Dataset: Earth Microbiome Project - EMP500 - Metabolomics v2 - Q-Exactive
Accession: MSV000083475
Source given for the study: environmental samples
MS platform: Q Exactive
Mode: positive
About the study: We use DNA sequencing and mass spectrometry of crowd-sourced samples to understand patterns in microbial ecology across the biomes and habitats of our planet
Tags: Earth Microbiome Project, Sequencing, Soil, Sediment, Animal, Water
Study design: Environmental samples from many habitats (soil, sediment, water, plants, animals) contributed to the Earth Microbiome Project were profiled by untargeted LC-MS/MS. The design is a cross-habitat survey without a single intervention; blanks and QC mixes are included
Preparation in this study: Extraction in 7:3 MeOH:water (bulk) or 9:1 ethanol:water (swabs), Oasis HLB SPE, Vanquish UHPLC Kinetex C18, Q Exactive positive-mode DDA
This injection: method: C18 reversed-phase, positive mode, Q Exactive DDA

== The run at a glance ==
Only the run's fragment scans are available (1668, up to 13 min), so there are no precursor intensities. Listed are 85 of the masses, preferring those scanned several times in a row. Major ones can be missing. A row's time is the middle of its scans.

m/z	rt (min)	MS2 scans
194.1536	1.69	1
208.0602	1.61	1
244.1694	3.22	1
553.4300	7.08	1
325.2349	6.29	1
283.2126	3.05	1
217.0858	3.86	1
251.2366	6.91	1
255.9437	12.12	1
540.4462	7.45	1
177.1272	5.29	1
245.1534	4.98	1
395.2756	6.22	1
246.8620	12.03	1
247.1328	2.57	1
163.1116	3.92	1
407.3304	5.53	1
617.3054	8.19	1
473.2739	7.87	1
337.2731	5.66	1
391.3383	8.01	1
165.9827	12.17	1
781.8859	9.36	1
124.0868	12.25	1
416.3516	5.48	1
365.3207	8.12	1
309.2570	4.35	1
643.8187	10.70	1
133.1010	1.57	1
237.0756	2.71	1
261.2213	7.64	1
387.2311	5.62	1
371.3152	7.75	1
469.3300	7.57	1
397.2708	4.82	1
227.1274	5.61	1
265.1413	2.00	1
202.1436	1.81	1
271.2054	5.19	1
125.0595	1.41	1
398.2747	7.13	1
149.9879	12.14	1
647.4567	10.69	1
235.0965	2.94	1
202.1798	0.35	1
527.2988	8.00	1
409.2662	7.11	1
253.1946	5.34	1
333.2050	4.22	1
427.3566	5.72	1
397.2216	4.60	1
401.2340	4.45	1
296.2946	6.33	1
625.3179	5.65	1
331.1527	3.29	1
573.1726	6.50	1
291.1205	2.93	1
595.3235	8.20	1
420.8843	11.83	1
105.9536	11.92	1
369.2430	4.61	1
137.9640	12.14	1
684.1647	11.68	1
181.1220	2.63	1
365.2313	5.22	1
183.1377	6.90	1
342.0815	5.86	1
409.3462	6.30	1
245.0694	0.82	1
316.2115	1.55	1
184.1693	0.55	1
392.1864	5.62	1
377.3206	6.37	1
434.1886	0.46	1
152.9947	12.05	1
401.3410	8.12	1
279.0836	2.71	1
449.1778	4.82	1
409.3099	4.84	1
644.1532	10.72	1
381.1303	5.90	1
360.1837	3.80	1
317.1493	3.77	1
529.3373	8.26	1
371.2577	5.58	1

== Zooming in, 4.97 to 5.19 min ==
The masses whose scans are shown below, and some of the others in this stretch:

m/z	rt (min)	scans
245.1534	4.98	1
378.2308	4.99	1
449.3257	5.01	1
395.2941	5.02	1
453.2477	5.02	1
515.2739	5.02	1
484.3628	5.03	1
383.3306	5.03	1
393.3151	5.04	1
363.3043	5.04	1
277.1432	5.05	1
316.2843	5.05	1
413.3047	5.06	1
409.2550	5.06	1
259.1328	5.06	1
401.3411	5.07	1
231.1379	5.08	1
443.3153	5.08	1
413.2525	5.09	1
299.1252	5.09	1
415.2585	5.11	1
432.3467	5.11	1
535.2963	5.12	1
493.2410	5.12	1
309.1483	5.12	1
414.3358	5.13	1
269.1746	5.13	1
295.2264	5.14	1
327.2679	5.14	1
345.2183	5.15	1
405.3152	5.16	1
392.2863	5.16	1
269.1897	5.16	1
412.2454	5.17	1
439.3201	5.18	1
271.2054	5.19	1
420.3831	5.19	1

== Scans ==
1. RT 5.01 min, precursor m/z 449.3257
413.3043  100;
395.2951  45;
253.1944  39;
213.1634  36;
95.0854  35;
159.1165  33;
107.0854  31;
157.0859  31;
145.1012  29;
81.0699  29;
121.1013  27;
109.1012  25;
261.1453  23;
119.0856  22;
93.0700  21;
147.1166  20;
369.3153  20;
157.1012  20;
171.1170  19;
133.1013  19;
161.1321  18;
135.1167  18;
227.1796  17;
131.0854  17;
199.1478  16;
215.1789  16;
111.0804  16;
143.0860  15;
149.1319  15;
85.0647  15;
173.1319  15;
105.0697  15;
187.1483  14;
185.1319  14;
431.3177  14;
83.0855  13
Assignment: Ion formula C27H45O5+; adduct and structure open. Estimated probability 0.99. Likely class: Steroids and steroid derivatives.
Assigned peaks: 413.3043 C27H41O3+ (2 H2O lost); 395.2951 C27H39O2+ (3 H2O lost); 369.3153 C26H41O+ (CH4O4 lost); 227.1796 C17H23+; 215.1789 C16H23+; 213.1634 C16H21+; 199.1478 C15H19+; 187.1483 C14H19+; 185.1319 C14H17+; 173.1319 C13H17+; 171.1170 C13H15+; 161.1321 C12H17+; 159.1165 C12H15+; 157.1012 C12H13+; 157.0859 C8H13O3+; 149.1319 C11H17+; 147.1166 C11H15+; 145.1012 C11H13+; 143.0860 C11H11+; 135.1167 C10H15+; 131.0854 C10H11+; 119.0856 C9H11+; 111.0804 C7H11O+; 109.1012 C8H13+; 107.0854 C8H11+; 105.0697 C8H9+; 95.0854 C7H11+; 93.0700 C7H9+; 85.0647 C5H9O+; 83.0855 C6H11+; 81.0699 C6H9+

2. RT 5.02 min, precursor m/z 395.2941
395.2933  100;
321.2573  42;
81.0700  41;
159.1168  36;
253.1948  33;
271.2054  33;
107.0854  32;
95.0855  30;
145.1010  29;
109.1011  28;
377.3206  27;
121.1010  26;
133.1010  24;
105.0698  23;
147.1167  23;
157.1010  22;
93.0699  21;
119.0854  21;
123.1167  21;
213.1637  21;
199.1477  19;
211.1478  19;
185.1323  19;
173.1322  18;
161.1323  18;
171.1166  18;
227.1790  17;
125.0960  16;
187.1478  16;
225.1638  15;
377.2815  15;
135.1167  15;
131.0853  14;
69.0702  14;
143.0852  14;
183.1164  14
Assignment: Ion formula C27H39O2+; adduct and structure open. Estimated probability 0.99. Likely class: Steroids and steroid derivatives. Possibly formed in the source.
Assigned peaks: 395.2933 precursor; 321.2573 C24H33+ (C3H6O2 lost); 271.2054 C19H27O+; 253.1948 C19H25+; 227.1790 C17H23+; 225.1638 C17H21+; 213.1637 C16H21+; 211.1478 C16H19+; 199.1477 C15H19+; 187.1478 C14H19+; 185.1323 C14H17+; 183.1164 C14H15+; 173.1322 C13H17+; 171.1166 C13H15+; 161.1323 C12H17+; 159.1168 C12H15+; 157.1010 C12H13+; 147.1167 C11H15+; 145.1010 C11H13+; 143.0852 C11H11+; 135.1167 C10H15+; 131.0853 C10H11+; 125.0960 C8H13O+; 123.1167 C9H15+; 119.0854 C9H11+; 109.1011 C8H13+; 107.0854 C8H11+; 105.0698 C8H9+; 95.0855 C7H11+; 93.0699 C7H9+; 81.0700 C6H9+; 69.0702 C5H9+

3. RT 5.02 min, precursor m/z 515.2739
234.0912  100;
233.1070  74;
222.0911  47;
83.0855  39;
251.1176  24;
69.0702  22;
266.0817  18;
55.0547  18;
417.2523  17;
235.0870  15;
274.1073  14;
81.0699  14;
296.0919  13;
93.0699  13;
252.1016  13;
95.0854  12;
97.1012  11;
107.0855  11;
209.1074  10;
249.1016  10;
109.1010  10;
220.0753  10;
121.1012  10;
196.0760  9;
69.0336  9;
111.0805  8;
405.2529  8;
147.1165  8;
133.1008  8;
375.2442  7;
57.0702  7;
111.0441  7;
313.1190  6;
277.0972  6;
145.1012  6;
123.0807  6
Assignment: Ion formula probably C28H39N2O7+. Another ion of the same compound would help confirm this. Estimated probability 0.76.
Assigned peaks: 417.2523 C27H33N2O2+; 405.2529 C26H33N2O2+; 296.0919 C17H14NO4+; 277.0972 C17H13N2O2+; 274.1073 C15H16NO4+; 266.0817 C16H12NO3+; 252.1016 C16H14NO2+; 251.1176 C16H15N2O+; 249.1016 C16H13N2O+; 235.0870 C15H11N2O+; 234.0912 C16H12NO+; 233.1070 C16H13N2+; 222.0911 C15H12NO+; 220.0753 C15H10NO+; 209.1074 C14H13N2+; 196.0760 C13H10NO+; 147.1165 C11H15+; 145.1012 C11H13+; 123.0807 C8H11O+; 111.0805 C7H11O+; 111.0441 C6H7O2+; 109.1010 C8H13+; 107.0855 C8H11+; 97.1012 C7H13+; 95.0854 C7H11+; 93.0699 C7H9+; 83.0855 C6H11+; 81.0699 C6H9+; 69.0702 C5H9+; 69.0336 C4H5O+; 57.0702 C4H9+; 55.0547 C4H7+

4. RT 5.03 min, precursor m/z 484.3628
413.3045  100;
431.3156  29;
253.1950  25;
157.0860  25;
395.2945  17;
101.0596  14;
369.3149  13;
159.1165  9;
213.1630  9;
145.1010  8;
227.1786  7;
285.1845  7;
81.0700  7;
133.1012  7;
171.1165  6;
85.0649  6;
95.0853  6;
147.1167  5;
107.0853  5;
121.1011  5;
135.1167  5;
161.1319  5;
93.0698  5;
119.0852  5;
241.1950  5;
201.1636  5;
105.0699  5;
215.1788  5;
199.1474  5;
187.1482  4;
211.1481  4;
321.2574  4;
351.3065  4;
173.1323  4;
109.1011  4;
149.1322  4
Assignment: Likely CC(CCC(O)C(C)C(=O)O)C1CCC2C3C(O)CC4CC(O)CCC4(C)C3CC(O)C12C or a close isomer (C27H46O6, [M+NH4]+). Estimated probability 0.86. Likely class: Steroids and steroid derivatives.
Assigned peaks: 431.3156 C27H43O4+ (2 H2O + NH3 lost); 413.3045 C27H41O3+; 395.2945 C27H39O2+; 369.3149 C26H41O+; 321.2574 C24H33+; 253.1950 C19H25+; 241.1950 C18H25+; 227.1786 C17H23+; 215.1788 C16H23+; 213.1630 C16H21+; 211.1481 C16H19+; 201.1636 C15H21+; 199.1474 C15H19+; 187.1482 C14H19+; 173.1323 C13H17+; 171.1165 C13H15+; 161.1319 C12H17+; 159.1165 C12H15+; 157.0860 C8H13O3+; 149.1322 C11H17+; 147.1167 C11H15+; 145.1010 C11H13+; 135.1167 C10H15+; 119.0852 C9H11+; 109.1011 C8H13+; 107.0853 C8H11+; 105.0699 C8H9+; 101.0596 C5H9O2+; 95.0853 C7H11+; 93.0698 C7H9+; 85.0649 C5H9O+; 81.0700 C6H9+
Chance of each structure for C27H46O6 [M+NH4]+: CC(CCC(O)C(C)C(=O)O)C1CCC2C3C(O)CC4CC(O)CCC4(C)C3CC(O)C12C (0.31); CC(CCC(O)C(C)C(=O)O)C1C(O)CC2C3C(O)CC4CC(O)CCC4(C)C3CCC21C (0.06); CCC1C(O)C2C(CC(O)C3(C)C(C(C)CC(CO)C(=O)O)CCC23)C2(C)CCC(O)CC12 (0.04); CC(CCC(O)C(C)C(=O)O)C1CCC2C3CC(O)C4CC(O)CCC4(C)C3CC(O)C12C (0.03); none of these (0.56)

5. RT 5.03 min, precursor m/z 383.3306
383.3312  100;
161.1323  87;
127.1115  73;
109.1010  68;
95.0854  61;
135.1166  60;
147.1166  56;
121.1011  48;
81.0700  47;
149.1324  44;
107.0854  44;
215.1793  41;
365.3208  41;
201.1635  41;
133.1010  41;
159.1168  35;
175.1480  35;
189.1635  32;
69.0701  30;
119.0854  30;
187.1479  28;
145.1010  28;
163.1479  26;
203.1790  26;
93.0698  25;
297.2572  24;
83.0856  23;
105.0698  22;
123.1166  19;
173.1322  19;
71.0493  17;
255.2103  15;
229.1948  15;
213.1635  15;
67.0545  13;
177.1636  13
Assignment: Ion formula C27H43O+; adduct and structure open. Estimated probability 1.00. Likely class: Steroids and steroid derivatives.
Assigned peaks: 383.3312 precursor; 365.3208 C27H41+ (H2O lost); 297.2572 C22H33+ (C5H10O lost); 255.2103 C19H27+; 229.1948 C17H25+; 215.1793 C16H23+; 213.1635 C16H21+; 203.1790 C15H23+; 201.1635 C15H21+; 189.1635 C14H21+; 187.1479 C14H19+; 177.1636 C13H21+; 175.1480 C13H19+; 173.1322 C13H17+; 163.1479 C12H19+; 161.1323 C12H17+; 159.1168 C12H15+; 149.1324 C11H17+; 147.1166 C11H15+; 145.1010 C11H13+; 135.1166 C10H15+; 127.1115 C8H15O+; 123.1166 C9H15+; 119.0854 C9H11+; 109.1010 C8H13+; 107.0854 C8H11+; 105.0698 C8H9+; 95.0854 C7H11+; 93.0698 C7H9+; 83.0856 C6H11+; 81.0700 C6H9+; 71.0493 C4H7O+; 69.0701 C5H9+; 67.0545 C5H7+

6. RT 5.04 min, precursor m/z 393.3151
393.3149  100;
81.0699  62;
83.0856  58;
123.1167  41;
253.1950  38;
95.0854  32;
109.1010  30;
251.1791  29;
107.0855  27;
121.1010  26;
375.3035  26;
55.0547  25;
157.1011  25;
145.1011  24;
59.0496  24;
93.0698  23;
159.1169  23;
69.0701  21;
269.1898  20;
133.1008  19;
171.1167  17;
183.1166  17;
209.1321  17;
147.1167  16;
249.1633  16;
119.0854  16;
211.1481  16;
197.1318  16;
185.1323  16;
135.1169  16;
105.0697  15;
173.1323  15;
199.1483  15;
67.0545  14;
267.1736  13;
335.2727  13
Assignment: Ion formula probably C28H41O+. Estimated probability 0.84.
Assigned peaks: 393.3149 precursor; 375.3035 C28H39+ (H2O lost); 335.2727 C25H35+ (C3H6O lost); 269.1898 C19H25O+; 267.1736 C19H23O+; 253.1950 C19H25+; 251.1791 C19H23+; 249.1633 C19H21+; 211.1481 C16H19+; 209.1321 C16H17+; 199.1483 C15H19+; 197.1318 C15H17+; 185.1323 C14H17+; 183.1166 C14H15+; 173.1323 C13H17+; 171.1167 C13H15+; 159.1169 C12H15+; 157.1011 C12H13+; 147.1167 C11H15+; 145.1011 C11H13+; 135.1169 C10H15+; 123.1167 C9H15+; 119.0854 C9H11+; 109.1010 C8H13+; 107.0855 C8H11+; 105.0697 C8H9+; 95.0854 C7H11+; 93.0698 C7H9+; 83.0856 C6H11+; 81.0699 C6H9+; 69.0701 C5H9+; 67.0545 C5H7+; 59.0496 C3H7O+; 55.0547 C4H7+
Chance of each structure for C28H40O [M+H]+: C=C(C=CC(C)C1CCC2C3=CC=C4CCCCC4(C)C3CCC21C)C(C)C=O (0.10); CC#CC#CCCC(C)C1CCC2C3CC=C4CC(O)CCC4(C)C3CCC12C (0.05); CCC#CC#CCC(C)C1CCC2C3CC=C4CC(O)CCC4(C)C3CCC12C (0.04); none of these (0.81)

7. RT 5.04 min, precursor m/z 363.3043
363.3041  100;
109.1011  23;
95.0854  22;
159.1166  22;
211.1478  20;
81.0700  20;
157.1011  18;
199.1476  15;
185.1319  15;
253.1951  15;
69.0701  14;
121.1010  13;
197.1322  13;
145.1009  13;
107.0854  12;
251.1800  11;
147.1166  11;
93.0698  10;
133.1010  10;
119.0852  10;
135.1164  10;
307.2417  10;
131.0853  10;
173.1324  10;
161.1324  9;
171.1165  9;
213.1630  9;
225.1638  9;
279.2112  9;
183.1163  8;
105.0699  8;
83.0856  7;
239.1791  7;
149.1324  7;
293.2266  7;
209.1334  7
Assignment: Precursor ion composition C27H39+; no structure assigned.
Assigned peaks: 363.3041 precursor; 307.2417 C23H31+ (C4H8 lost); 293.2266 C22H29+ (C5H10 lost); 279.2112 C21H27+ (C6H12 lost); 253.1951 C19H25+; 251.1800 C19H23+; 239.1791 C18H23+; 225.1638 C17H21+; 213.1630 C16H21+; 211.1478 C16H19+; 199.1476 C15H19+; 197.1322 C15H17+; 185.1319 C14H17+; 183.1163 C14H15+; 173.1324 C13H17+; 171.1165 C13H15+; 161.1324 C12H17+; 159.1166 C12H15+; 157.1011 C12H13+; 149.1324 C11H17+; 147.1166 C11H15+; 145.1009 C11H13+; 135.1164 C10H15+; 131.0853 C10H11+; 119.0852 C9H11+; 109.1011 C8H13+; 107.0854 C8H11+; 105.0699 C8H9+; 95.0854 C7H11+; 93.0698 C7H9+; 83.0856 C6H11+; 81.0700 C6H9+; 69.0701 C5H9+

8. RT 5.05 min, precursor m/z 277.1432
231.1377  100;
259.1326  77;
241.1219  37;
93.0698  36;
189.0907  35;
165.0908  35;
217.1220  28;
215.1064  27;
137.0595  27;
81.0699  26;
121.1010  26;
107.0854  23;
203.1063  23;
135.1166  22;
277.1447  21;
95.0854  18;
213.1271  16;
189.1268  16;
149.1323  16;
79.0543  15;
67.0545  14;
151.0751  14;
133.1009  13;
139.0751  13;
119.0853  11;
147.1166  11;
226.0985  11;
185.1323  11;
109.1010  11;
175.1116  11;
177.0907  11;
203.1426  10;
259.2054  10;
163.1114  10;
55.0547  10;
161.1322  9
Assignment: Ion formula C16H21O4+; adduct and structure open. Estimated probability 0.99.
Assigned peaks: 277.1447 precursor; 259.1326 C16H19O3+ (H2O lost); 241.1219 C16H17O2+ (2 H2O lost); 231.1377 C15H19O2+ (CH2O2 lost); 226.0985 C15H14O2+•; 217.1220 C14H17O2+ (C2H4O2 lost); 215.1064 C14H15O2+ (C2H6O2 lost); 213.1271 C15H17O+ (CH2O2 + H2O lost); 203.1426 C14H19O+ (C2H2O3 lost); 203.1063 C13H15O2+ (C3H6O2 lost); 189.1268 C13H17O+ (C3H4O3 lost); 189.0907 C12H13O2+ (C4H8O2 lost); 185.1323 C14H17+ (C2H4O4 lost); 177.0907 C11H13O2+; 175.1116 C12H15O+; 165.0908 C10H13O2+; 163.1114 C11H15O+; 161.1322 C12H17+; 151.0751 C9H11O2+; 149.1323 C11H17+; 147.1166 C11H15+; 139.0751 C8H11O2+; 137.0595 C8H9O2+; 135.1166 C10H15+; 119.0853 C9H11+; 109.1010 C8H13+; 107.0854 C8H11+; 95.0854 C7H11+; 93.0698 C7H9+; 81.0699 C6H9+; 79.0543 C6H7+; 67.0545 C5H7+; 55.0547 C4H7+
Chance of each structure: CC1=C(C)C(=O)C(CCC2(C)CCC(=O)O2)=C(C)C1=O as [M+H]+ (0.11); CC(=CCC1=C(C)C(=O)C(C)=C(C)C1=O)CCC(=O)O as [M+H]+ (0.07); Tocopheronic acid, CC1=C(C)C(=O)C(CCC(C)(O)CCC(=O)O)=C(C)C1=O as [M+H-H2O]+ (0.06); none of these (0.76)

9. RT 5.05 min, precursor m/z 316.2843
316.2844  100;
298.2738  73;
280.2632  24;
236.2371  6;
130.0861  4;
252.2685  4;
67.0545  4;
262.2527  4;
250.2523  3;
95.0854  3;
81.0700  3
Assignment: Likely formula C18H37NO3 ([M+H]+, ion C18H38NO3+). Estimated probability 0.99.
Assigned peaks: 316.2844 precursor; 298.2738 C18H36NO2+ (H2O lost); 280.2632 C18H34NO+ (2 H2O lost); 262.2527 C18H32N+ (3 H2O lost); 252.2685 C17H34N+ (CH2O2 + H2O lost); 250.2523 C17H32N+; 236.2371 C16H30N+; 130.0861 C6H12NO2+; 67.0545 C5H7+
Chance of each structure for C18H37NO3 [M+H]+: Prosopine, CC(O)CCCCCCCCCCC1CCC(O)C(CO)N1 (0.11); CCCCCCCCCCCCC1NC(CO)C(O)CC1O (in silico) (0.05); 2-(hydroxymethyl)-5-tridecylpyrrolidine-3,4-diol, CCCCCCCCCCCCCC1NC(CO)C(O)C1O (0.03); none of these (0.81)

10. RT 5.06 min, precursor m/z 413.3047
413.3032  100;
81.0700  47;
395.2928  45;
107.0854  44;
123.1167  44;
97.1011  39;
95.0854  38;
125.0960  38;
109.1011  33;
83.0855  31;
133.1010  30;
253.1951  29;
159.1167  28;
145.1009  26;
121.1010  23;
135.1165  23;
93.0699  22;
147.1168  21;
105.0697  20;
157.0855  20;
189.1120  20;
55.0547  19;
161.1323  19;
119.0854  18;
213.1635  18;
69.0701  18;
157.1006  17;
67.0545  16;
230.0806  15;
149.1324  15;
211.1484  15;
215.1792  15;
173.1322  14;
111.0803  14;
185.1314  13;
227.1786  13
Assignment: Ion formula C27H41O3+; adduct and structure open. Estimated probability 1.00. Likely class: Steroids and steroid derivatives.
Assigned peaks: 413.3032 precursor; 253.1951 C19H25+; 227.1786 C17H23+; 215.1792 C16H23+; 213.1635 C16H21+; 211.1484 C16H19+; 185.1314 C14H17+; 173.1322 C13H17+; 161.1323 C12H17+; 159.1167 C12H15+; 157.1006 C12H13+; 157.0855 C8H13O3+; 149.1324 C11H17+; 147.1168 C11H15+; 145.1009 C11H13+; 135.1165 C10H15+; 125.0960 C8H13O+; 123.1167 C9H15+; 119.0854 C9H11+; 111.0803 C7H11O+; 109.1011 C8H13+; 107.0854 C8H11+; 105.0697 C8H9+; 97.1011 C7H13+; 95.0854 C7H11+; 93.0699 C7H9+; 83.0855 C6H11+; 81.0700 C6H9+; 69.0701 C5H9+; 67.0545 C5H7+; 55.0547 C4H7+

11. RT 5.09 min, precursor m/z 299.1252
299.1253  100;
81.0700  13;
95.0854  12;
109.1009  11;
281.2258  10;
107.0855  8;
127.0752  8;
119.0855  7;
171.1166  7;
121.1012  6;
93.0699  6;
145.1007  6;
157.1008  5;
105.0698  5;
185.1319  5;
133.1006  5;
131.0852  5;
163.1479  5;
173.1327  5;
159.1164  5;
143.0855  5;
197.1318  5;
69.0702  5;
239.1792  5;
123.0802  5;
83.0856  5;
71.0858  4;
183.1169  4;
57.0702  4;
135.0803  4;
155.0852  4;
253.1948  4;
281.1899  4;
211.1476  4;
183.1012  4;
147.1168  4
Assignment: Ion formula C16H20NaO4+; adduct and structure open. Another ion of the same compound would help confirm this. Estimated probability 0.97.
Assigned peaks: 299.1253 precursor; 197.1318 C15H17+; 185.1319 C14H17+; 183.1169 C14H15+; 183.1012 C10H15O3+; 173.1327 C13H17+; 171.1166 C13H15+; 163.1479 C12H19+; 159.1164 C12H15+; 157.1008 C12H13+; 155.0852 C12H11+; 147.1168 C11H15+; 145.1007 C11H13+; 143.0855 C11H11+; 135.0803 C9H11O+; 131.0852 C10H11+; 127.0752 C7H11O2+; 123.0802 C8H11O+; 119.0855 C9H11+; 109.1009 C8H13+; 107.0855 C8H11+; 105.0698 C8H9+; 95.0854 C7H11+; 93.0699 C7H9+; 83.0856 C6H11+; 81.0700 C6H9+; 71.0858 C5H11+; 69.0702 C5H9+; 57.0702 C4H9+

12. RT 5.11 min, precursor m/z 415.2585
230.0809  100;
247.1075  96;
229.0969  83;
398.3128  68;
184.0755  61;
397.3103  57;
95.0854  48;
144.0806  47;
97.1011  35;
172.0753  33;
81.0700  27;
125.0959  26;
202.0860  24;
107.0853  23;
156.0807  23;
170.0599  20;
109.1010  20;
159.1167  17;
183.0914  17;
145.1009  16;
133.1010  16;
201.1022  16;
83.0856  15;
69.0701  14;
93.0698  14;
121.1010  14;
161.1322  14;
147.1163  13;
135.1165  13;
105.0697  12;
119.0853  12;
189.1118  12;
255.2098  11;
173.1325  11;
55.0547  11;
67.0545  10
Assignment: By mass alone: 173.1325 C13H17+, 161.1322 C12H17+, 159.1167 C12H15+, 156.0807 C11H10N+, 147.1163 C11H15+, 145.1009 C11H13+, 144.0806 C10H10N+, 135.1165 C10H15+, 125.0959 C8H13O+, 119.0853 C9H11+, 109.1010 C8H13+, 107.0853 C8H11+, 105.0697 C8H9+, 97.1011 C7H13+, 95.0854 C7H11+, 93.0698 C7H9+, 83.0856 C6H11+, 81.0700 C6H9+, 69.0701 C5H9+, 67.0545 C5H7+. Tentative formulas, best first: C24H35N2O4+ 0.41. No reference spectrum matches.

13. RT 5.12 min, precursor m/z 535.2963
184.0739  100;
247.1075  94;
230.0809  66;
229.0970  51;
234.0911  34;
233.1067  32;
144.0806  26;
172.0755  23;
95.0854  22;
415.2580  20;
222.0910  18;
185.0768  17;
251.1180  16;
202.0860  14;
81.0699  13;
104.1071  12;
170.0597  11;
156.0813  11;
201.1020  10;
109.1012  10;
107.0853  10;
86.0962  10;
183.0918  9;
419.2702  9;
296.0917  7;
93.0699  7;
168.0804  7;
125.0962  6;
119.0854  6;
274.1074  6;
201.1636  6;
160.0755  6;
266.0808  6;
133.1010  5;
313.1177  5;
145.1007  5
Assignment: By mass alone: 145.1007 C11H13+, 144.0806 C10H10N+, 125.0962 C8H13O+, 119.0854 C9H11+, 109.1012 C8H13+, 107.0853 C8H11+, 104.1071 C5H14NO+, 95.0854 C7H11+, 93.0699 C7H9+, 86.0962 C5H12N+, 81.0699 C6H9+. No formula scored well. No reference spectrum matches.

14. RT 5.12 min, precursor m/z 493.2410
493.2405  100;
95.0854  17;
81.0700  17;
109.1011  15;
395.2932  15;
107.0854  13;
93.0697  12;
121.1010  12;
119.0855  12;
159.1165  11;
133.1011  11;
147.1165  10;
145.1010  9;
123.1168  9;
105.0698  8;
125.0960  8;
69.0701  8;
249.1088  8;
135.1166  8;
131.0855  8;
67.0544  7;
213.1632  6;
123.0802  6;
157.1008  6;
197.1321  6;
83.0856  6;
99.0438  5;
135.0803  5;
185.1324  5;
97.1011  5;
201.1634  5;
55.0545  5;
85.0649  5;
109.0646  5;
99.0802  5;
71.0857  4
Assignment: Likely formula C24H38O9 ([M+Na]+, ion C24H38NaO9+). Estimated probability 0.77.
Assigned peaks: 493.2405 precursor; 249.1088 C12H18NaO4+; 213.1632 C16H21+; 201.1634 C15H21+; 197.1321 C15H17+; 185.1324 C14H17+; 159.1165 C12H15+; 157.1008 C12H13+; 147.1165 C11H15+; 145.1010 C11H13+; 135.1166 C10H15+; 135.0803 C9H11O+; 131.0855 C10H11+; 125.0960 C8H13O+; 123.1168 C9H15+; 123.0802 C8H11O+; 119.0855 C9H11+; 109.1011 C8H13+; 109.0646 C7H9O+; 107.0854 C8H11+; 105.0698 C8H9+; 99.0802 C6H11O+; 99.0438 C5H7O2+; 97.1011 C7H13+; 95.0854 C7H11+; 93.0697 C7H9+; 85.0649 C5H9O+; 83.0856 C6H11+; 81.0700 C6H9+; 71.0857 C5H11+; 69.0701 C5H9+; 67.0544 C5H7+; 55.0545 C4H7+

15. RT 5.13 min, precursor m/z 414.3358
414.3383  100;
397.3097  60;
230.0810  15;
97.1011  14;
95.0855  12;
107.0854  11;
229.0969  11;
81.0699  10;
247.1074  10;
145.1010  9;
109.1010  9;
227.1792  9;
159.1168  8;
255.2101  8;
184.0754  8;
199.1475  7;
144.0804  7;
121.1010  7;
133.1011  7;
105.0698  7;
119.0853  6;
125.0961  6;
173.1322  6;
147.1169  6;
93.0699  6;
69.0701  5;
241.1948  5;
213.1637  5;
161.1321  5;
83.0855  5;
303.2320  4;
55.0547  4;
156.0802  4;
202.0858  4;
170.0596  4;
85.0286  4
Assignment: Ion formula C27H44NO2+; adduct and structure open. Estimated probability 1.00. Likely class: Steroids and steroid derivatives.
Assigned peaks: 414.3383 precursor; 397.3097 C27H41O2+ (NH3 lost); 303.2320 C20H31O2+; 255.2101 C19H27+; 241.1948 C18H25+; 227.1792 C17H23+; 213.1637 C16H21+; 202.0858 C12H12NO2+; 199.1475 C15H19+; 184.0754 C12H10NO+; 173.1322 C13H17+; 170.0596 C11H8NO+; 161.1321 C12H17+; 159.1168 C12H15+; 156.0802 C11H10N+; 147.1169 C11H15+; 145.1010 C11H13+; 144.0804 C10H10N+; 125.0961 C8H13O+; 119.0853 C9H11+; 109.1010 C8H13+; 107.0854 C8H11+; 105.0698 C8H9+; 97.1011 C7H13+; 95.0855 C7H11+; 93.0699 C7H9+; 85.0286 C4H5O2+; 83.0855 C6H11+; 81.0699 C6H9+; 69.0701 C5H9+; 55.0547 C4H7+

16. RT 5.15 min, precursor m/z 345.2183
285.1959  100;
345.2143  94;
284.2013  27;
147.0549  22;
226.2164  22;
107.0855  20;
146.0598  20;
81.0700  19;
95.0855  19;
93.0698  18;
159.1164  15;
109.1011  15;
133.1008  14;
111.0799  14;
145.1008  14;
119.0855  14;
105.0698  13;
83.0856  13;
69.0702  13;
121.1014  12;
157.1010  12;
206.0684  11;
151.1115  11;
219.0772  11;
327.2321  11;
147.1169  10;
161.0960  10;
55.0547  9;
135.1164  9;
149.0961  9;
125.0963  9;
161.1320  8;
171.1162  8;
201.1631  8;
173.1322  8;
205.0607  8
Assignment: By mass alone: 173.1322 C13H17+, 171.1162 C13H15+, 161.1320 C12H17+, 159.1164 C12H15+, 157.1010 C12H13+, 151.1115 C10H15O+, 149.0961 C10H13O+, 147.1169 C11H15+, 147.0549 C8H7N2O+, 145.1008 C11H13+, 135.1164 C10H15+, 125.0963 C8H13O+, 119.0855 C9H11+, 111.0799 C7H11O+, 109.1011 C8H13+, 107.0855 C8H11+, 105.0698 C8H9+, 95.0855 C7H11+, 93.0698 C7H9+, 83.0856 C6H11+, 81.0700 C6H9+, 69.0702 C5H9+, 55.0547 C4H7+. No formula scored well. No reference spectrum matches.

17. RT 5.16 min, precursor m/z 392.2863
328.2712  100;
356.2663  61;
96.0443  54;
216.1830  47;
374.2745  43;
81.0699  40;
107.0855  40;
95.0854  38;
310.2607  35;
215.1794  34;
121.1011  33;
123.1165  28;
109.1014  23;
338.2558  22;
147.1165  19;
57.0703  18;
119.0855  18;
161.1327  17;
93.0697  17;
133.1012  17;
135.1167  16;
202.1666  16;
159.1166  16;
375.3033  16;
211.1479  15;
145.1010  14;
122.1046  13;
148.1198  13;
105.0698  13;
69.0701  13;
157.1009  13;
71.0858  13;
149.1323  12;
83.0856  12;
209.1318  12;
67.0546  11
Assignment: Losses from the precursor: 2 H2O to 356.2663, 3 H2O to 338.2558, CH2O2 + H2O to 328.2712. By mass alone: 161.1327 C12H17+, 159.1166 C12H15+, 157.1009 C12H13+, 149.1323 C11H17+, 147.1165 C11H15+, 145.1010 C11H13+, 135.1167 C10H15+, 123.1165 C9H15+, 119.0855 C9H11+, 109.1014 C8H13+, 107.0855 C8H11+, 105.0698 C8H9+, 96.0443 C5H6NO+, 95.0854 C7H11+, 93.0697 C7H9+, 83.0856 C6H11+, 81.0699 C6H9+, 71.0858 C5H11+, 69.0701 C5H9+, 67.0546 C5H7+, 57.0703 C4H9+. No formula scored well. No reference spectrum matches.

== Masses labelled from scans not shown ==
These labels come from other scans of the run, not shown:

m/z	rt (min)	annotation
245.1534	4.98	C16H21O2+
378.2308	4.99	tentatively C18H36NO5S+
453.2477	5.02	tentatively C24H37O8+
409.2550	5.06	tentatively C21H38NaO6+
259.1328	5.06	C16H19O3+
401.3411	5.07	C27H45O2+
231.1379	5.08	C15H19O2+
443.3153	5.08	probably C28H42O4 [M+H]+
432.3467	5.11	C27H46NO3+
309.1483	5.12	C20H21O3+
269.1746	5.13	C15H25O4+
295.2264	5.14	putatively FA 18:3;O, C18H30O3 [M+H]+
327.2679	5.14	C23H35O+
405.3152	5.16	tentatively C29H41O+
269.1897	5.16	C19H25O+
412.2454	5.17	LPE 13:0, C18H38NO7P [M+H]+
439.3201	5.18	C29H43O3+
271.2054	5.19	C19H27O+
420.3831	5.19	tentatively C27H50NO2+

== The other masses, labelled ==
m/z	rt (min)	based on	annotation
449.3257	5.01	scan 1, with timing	probably [M+H-H2O]+ of the molecule that gives 484.3628 (C27H46O6)
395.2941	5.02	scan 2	C27H39O2+
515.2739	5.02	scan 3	tentatively C28H39N2O7+
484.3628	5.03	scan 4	likely CC(CCC(O)C(C)C(=O)O)C1CCC2C3C(O)CC4CC(O)CCC4(C)C3CC(O)C12C or an isomer, C27H46O6 [M+NH4]+
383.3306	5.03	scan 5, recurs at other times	C27H43O+ (perhaps background, or a peak's tail)
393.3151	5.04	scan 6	tentatively C28H41O+
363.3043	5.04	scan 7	C27H39+
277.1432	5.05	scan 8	C16H21O4+
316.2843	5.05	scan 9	probably C18H37NO3 [M+H]+
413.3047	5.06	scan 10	C27H41O3+
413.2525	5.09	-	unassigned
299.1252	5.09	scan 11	probably C16H20NaO4+
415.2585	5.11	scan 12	unassigned
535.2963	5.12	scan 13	unassigned
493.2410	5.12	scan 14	probably C24H38O9 [M+Na]+
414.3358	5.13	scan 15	C27H44NO2+
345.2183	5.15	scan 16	unassigned
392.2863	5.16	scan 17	unassigned

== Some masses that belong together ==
- At 5.03 min, 2 masses probably come from one molecule, likely CC(CCC(O)C(C)C(=O)O)C1CCC2C3C(O)CC4CC(O)CCC4(C)C3CC(O)C12C or an isomer (C27H46O6): 484.3628 [M+NH4]+ and 449.3257 [M+H-H2O]+.